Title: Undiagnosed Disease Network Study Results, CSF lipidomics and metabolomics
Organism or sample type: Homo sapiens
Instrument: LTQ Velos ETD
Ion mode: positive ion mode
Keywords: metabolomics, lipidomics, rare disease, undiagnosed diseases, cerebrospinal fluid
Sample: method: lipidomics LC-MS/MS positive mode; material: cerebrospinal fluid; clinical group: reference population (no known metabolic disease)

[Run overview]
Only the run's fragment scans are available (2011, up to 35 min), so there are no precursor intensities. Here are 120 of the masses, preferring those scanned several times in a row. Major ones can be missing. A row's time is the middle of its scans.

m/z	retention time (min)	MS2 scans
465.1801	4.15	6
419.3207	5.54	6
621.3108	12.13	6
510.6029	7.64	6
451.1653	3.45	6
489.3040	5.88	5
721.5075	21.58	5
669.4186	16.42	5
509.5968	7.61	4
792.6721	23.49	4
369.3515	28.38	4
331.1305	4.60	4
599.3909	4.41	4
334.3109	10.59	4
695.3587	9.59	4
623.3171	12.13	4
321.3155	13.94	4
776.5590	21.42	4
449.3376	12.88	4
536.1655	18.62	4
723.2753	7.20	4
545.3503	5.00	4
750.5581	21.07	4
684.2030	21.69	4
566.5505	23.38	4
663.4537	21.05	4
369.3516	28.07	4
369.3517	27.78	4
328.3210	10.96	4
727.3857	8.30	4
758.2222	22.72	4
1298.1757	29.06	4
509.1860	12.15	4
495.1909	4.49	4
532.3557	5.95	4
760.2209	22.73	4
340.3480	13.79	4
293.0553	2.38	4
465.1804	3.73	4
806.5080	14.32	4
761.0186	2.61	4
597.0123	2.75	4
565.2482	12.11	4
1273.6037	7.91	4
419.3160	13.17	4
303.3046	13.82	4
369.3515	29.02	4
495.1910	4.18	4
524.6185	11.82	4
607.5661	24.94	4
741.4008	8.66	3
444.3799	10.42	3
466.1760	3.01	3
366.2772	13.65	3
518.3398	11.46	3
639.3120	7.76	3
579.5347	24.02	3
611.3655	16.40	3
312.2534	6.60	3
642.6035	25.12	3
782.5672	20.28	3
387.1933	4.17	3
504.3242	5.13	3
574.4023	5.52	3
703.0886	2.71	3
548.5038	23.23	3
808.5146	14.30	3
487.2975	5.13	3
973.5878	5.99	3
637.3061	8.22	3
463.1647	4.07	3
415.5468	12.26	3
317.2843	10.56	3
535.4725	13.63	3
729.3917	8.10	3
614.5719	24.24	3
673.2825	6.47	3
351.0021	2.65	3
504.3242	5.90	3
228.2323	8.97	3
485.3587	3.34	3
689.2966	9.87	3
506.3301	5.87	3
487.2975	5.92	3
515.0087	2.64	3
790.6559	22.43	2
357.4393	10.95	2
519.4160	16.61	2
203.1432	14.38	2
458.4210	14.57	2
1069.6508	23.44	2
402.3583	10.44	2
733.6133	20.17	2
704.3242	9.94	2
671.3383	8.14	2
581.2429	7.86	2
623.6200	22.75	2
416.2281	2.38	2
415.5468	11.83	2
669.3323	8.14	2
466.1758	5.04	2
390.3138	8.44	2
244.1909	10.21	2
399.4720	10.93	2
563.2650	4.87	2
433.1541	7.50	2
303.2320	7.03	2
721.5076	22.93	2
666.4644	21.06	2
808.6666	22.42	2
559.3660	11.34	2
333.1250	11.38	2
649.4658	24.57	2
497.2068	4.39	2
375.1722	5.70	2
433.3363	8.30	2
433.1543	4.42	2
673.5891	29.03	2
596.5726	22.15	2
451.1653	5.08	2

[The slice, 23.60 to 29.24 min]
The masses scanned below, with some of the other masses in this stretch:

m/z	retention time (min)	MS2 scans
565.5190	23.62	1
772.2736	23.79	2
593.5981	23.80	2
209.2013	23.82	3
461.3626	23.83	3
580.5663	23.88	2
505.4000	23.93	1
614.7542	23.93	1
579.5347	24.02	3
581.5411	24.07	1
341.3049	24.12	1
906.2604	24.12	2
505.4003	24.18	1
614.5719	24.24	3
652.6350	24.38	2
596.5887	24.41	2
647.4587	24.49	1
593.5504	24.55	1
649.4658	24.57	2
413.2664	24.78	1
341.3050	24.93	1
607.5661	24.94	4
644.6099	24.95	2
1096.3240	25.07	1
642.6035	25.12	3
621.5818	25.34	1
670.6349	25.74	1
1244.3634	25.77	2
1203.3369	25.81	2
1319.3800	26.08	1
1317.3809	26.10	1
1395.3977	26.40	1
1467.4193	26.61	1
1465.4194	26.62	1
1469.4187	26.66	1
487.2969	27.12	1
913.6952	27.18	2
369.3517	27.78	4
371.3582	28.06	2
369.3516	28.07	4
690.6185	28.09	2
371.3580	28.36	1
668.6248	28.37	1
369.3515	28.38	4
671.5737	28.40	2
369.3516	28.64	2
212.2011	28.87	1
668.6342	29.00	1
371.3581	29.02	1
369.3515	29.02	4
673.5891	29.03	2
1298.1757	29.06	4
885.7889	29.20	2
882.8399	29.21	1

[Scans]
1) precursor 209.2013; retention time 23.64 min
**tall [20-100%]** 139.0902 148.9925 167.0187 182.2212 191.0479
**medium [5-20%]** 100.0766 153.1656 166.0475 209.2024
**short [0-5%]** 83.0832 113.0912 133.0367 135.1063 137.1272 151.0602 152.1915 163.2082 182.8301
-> Ion formula C13H25N2+; adduct and structure open. This scan alone may not settle the call. Some main peaks are unassigned, so the spectrum may be mixed.

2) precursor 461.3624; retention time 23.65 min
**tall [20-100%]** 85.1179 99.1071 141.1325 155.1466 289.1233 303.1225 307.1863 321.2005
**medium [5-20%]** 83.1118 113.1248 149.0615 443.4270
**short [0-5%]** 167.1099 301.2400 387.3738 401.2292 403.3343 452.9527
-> Ion formula C29H49O4+; adduct and structure open. This scan alone may not settle the call. Some main peaks are unassigned, so the spectrum may be mixed.

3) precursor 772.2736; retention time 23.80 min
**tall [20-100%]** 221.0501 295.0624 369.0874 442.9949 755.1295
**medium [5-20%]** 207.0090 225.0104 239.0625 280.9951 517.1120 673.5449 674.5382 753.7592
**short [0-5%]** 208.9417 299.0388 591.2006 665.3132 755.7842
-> Likely siloxane background ion. This scan alone may not settle the call.

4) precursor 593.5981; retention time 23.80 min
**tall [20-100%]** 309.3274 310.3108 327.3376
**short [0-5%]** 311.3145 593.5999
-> Likely CCCCCCCCCCCCCCCCCC(=O)NCCNC(=O)CCCCCCCCCCCCCCCCC or a close isomer (C38H76N2O2, [M+H]+). Class: Fatty Acyls.
Fragment ions:
309.3274 C20H41N2+
310.3108 C20H40NO+
327.3376 C20H43N2O+
593.5999 precursor

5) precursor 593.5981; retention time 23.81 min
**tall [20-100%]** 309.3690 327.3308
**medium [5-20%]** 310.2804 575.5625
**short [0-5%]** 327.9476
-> Best ion formula, uncertain: C38H77N2O2+. This scan alone may not settle the call. Some main peaks are unassigned, so the spectrum may be mixed.

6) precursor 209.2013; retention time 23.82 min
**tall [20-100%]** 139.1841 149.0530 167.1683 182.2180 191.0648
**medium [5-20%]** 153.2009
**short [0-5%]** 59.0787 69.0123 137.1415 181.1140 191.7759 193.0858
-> Ion formula C13H25N2+; adduct and structure open. This scan alone may not settle the call. Some main peaks are unassigned, so the spectrum may be mixed.

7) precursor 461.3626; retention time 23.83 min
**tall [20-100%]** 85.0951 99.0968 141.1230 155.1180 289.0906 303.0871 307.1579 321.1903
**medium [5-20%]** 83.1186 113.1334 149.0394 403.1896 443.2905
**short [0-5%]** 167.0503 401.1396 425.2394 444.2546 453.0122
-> Ion formula C29H49O4+; adduct and structure open. This scan alone may not settle the call. Some main peaks are unassigned, so the spectrum may be mixed.

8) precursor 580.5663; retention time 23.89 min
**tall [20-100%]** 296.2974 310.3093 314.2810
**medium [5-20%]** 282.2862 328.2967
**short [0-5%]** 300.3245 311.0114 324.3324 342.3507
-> Best ion formula, uncertain: C37H74NO3+.

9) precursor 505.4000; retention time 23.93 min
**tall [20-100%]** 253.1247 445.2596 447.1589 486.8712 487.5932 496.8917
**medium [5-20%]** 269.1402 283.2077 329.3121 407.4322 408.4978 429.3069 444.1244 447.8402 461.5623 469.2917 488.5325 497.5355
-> Best ion formula, uncertain: C30H53N2O4+. This scan alone may not settle the call.

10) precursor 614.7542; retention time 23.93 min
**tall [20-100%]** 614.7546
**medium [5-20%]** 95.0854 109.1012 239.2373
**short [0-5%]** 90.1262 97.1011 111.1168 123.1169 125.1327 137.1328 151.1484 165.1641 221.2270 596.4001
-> By mass alone: 165.1641 C12H21+, 151.1484 C11H19+, 137.1328 C10H17+, 125.1327 C9H17+, 123.1169 C9H15+, 111.1168 C8H15+, 109.1012 C8H13+, 97.1011 C7H13+, 95.0854 C7H11+.

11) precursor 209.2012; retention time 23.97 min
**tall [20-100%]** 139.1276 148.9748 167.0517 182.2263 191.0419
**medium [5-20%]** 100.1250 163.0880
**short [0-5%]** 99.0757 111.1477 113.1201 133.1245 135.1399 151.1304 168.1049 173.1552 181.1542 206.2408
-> Ion formula C13H25N2+; adduct and structure open. This scan alone may not settle the call. Some main peaks are unassigned, so the spectrum may be mixed.

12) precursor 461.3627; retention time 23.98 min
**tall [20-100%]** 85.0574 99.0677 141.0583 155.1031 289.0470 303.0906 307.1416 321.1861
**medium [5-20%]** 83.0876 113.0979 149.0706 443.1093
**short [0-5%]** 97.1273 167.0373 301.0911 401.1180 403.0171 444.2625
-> Ion formula C29H49O4+; adduct and structure open. This scan alone may not settle the call. Some main peaks are unassigned, so the spectrum may be mixed.

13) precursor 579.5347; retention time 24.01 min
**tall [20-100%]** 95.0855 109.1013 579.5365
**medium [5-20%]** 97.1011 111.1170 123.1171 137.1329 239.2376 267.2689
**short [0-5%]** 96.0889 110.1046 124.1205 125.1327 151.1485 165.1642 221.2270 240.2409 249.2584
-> Best ion formula, uncertain: C37H71O4+.
Fragment ions:
95.0855 C7H11+
97.1011 C7H13+
109.1013 C8H13+
111.1170 C8H15+
123.1171 C9H15+
125.1327 C9H17+
137.1329 C10H17+
151.1485 C11H19+
165.1642 C12H21+
221.2270 C16H29+
239.2376 C16H31O+
249.2584 C18H33+
267.2689 C18H35O+
579.5365 precursor

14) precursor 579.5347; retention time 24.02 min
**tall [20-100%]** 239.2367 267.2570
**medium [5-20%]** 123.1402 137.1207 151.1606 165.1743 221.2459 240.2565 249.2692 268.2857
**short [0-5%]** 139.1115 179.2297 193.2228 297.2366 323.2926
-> Ion formula C37H71O4+; adduct and structure open. This scan alone may not settle the call.

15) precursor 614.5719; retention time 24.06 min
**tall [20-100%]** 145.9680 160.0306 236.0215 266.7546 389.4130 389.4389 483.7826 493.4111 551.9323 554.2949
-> Best ion formula, uncertain: C37H76NO5+. This scan alone may not settle the call.

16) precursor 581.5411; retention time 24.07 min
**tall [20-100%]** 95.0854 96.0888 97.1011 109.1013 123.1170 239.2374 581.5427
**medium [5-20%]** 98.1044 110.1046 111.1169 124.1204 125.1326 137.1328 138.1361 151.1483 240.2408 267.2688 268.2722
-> By mass alone: 151.1483 C11H19+, 137.1328 C10H17+, 125.1326 C9H17+, 123.1170 C9H15+, 111.1169 C8H15+, 109.1013 C8H13+, 97.1011 C7H13+, 95.0854 C7H11+. Formula candidates: C39H69N2O+, score 0.10.

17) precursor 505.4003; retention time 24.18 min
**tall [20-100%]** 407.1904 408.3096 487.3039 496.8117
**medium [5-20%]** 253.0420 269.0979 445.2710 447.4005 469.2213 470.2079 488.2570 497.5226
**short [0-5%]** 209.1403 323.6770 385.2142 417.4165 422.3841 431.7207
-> Best ion formula, uncertain: C30H53N2O4+. This scan alone may not settle the call.

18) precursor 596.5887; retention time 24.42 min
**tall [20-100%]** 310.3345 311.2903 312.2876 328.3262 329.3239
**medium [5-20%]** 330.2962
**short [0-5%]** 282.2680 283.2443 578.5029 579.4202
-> Best ion formula, uncertain: C38H76NO3+. What was isolated is the M+2 isotope of that ion.

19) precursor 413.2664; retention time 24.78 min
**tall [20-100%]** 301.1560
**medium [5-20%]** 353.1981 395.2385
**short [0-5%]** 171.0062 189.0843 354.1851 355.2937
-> Best ion formula, uncertain: C24H38NaO4+. This scan alone may not settle the call.

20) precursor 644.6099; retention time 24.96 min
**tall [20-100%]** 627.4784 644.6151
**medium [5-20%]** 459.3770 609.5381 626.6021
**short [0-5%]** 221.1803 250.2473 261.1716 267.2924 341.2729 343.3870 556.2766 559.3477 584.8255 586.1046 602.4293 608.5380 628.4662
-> Best ion formula, uncertain: C39H80NO5+. What was isolated is the M+2 isotope of that ion.

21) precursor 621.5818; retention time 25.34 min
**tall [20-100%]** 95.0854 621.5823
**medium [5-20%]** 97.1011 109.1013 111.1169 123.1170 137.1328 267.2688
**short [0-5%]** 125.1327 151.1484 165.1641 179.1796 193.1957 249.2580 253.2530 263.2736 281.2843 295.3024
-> Ion formula C40H77O4+; adduct and structure open. Class: Glycerolipids.
Fragment ions:
95.0854 C7H11+
97.1011 C7H13+
109.1013 C8H13+
111.1169 C8H15+
123.1170 C9H15+
125.1327 C9H17+
137.1328 C10H17+
151.1484 C11H19+
165.1641 C12H21+
179.1796 C13H23+
249.2580 C18H33+
263.2736 C19H35+
267.2688 C18H35O+
281.2843 C19H37O+
621.5823 precursor

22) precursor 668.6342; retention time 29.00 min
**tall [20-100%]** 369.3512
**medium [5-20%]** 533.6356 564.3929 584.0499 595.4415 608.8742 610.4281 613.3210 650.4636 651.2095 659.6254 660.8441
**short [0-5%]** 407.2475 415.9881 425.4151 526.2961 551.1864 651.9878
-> [M+NH4]+ of CE 18:1, C45H78O2 (rule-based lipid annotation).
Fragment ions:
369.3512 C27H45+
425.4151 C31H53+

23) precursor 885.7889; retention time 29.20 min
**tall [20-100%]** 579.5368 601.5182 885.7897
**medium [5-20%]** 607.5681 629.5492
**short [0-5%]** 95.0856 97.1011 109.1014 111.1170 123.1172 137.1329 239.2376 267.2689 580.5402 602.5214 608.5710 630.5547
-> C55H106NaO6+; most likely C55H106O6 as [M+Na]+. No structure assigned. Class: Glycerolipids.
Fragment ions:
95.0856 C7H11+
109.1014 C8H13+
123.1172 C9H15+
239.2376 C16H31O+
267.2689 C18H35O+
579.5368 C37H71O4+
601.5182 C37H70NaO4+
607.5681 C39H75O4+
629.5492 C39H74NaO4+
885.7897 precursor

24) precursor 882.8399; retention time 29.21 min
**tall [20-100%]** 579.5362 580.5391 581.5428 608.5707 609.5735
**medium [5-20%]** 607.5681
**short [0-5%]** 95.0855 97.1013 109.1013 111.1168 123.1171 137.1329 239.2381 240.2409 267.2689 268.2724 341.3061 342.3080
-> Best ion formula, uncertain: C55H110NO6+. What was isolated is the M+2 isotope of that ion.

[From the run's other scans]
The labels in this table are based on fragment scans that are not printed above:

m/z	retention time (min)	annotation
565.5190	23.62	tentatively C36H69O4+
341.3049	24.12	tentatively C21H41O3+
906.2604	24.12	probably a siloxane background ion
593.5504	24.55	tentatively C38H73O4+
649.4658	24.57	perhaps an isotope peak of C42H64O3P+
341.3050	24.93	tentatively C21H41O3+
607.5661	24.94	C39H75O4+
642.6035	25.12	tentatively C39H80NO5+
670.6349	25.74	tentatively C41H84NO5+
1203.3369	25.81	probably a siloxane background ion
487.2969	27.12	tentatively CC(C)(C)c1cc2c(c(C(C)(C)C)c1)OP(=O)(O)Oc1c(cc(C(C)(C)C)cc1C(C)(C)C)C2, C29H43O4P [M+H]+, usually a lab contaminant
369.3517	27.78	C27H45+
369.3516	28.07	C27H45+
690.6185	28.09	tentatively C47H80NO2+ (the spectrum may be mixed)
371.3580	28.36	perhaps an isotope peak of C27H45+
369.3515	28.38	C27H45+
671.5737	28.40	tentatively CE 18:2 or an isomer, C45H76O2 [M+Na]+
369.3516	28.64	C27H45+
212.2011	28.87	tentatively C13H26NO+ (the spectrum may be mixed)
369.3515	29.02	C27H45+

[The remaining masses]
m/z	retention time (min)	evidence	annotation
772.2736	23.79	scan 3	probably a siloxane background ion
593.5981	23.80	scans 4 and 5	likely CCCCCCCCCCCCCCCCCC(=O)NCCNC(=O)CCCCCCCCCCCCCCCCC or an isomer, C38H76N2O2 [M+H]+, usually a lab contaminant
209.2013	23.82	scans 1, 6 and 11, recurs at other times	probably C13H25N2+ (the spectrum may be mixed) (perhaps background, or a peak's tail)
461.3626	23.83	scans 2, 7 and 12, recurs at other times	probably C29H49O4+ (the spectrum may be mixed) (perhaps background, or a peak's tail)
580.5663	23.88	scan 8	tentatively C37H74NO3+
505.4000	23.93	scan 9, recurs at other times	tentatively C30H53N2O4+ (perhaps background, or a peak's tail)
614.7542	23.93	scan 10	no label
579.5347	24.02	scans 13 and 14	tentatively C37H71O4+
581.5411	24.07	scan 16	no label
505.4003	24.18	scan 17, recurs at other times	tentatively C30H53N2O4+ (perhaps background, or a peak's tail)
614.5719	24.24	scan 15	tentatively C37H76NO5+
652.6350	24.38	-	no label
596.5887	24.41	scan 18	perhaps an isotope peak of C38H76NO3+
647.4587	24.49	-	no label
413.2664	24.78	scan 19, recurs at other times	tentatively C24H38NaO4+ (perhaps background, or a peak's tail)
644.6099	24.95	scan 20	perhaps an isotope peak of C39H80NO5+
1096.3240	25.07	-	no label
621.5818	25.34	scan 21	C40H77O4+
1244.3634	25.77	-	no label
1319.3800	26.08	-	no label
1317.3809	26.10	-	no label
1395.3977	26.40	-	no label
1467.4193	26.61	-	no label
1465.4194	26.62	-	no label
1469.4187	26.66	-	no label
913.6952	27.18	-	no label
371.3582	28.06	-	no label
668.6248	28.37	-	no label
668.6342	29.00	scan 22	CE 18:1, C45H78O2 [M+NH4]+
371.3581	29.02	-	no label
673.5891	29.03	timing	probably [M+Na]+ of the molecule that gives 668.6342 (CE 18:1)
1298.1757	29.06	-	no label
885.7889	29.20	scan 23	probably C55H106O6 [M+Na]+
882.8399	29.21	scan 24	perhaps an isotope peak of C55H110NO6+

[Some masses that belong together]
- At 29.00 min, 2 masses probably come from one molecule, CE 18:1 (C45H78O2): 668.6342 [M+NH4]+ and 673.5891 [M+Na]+.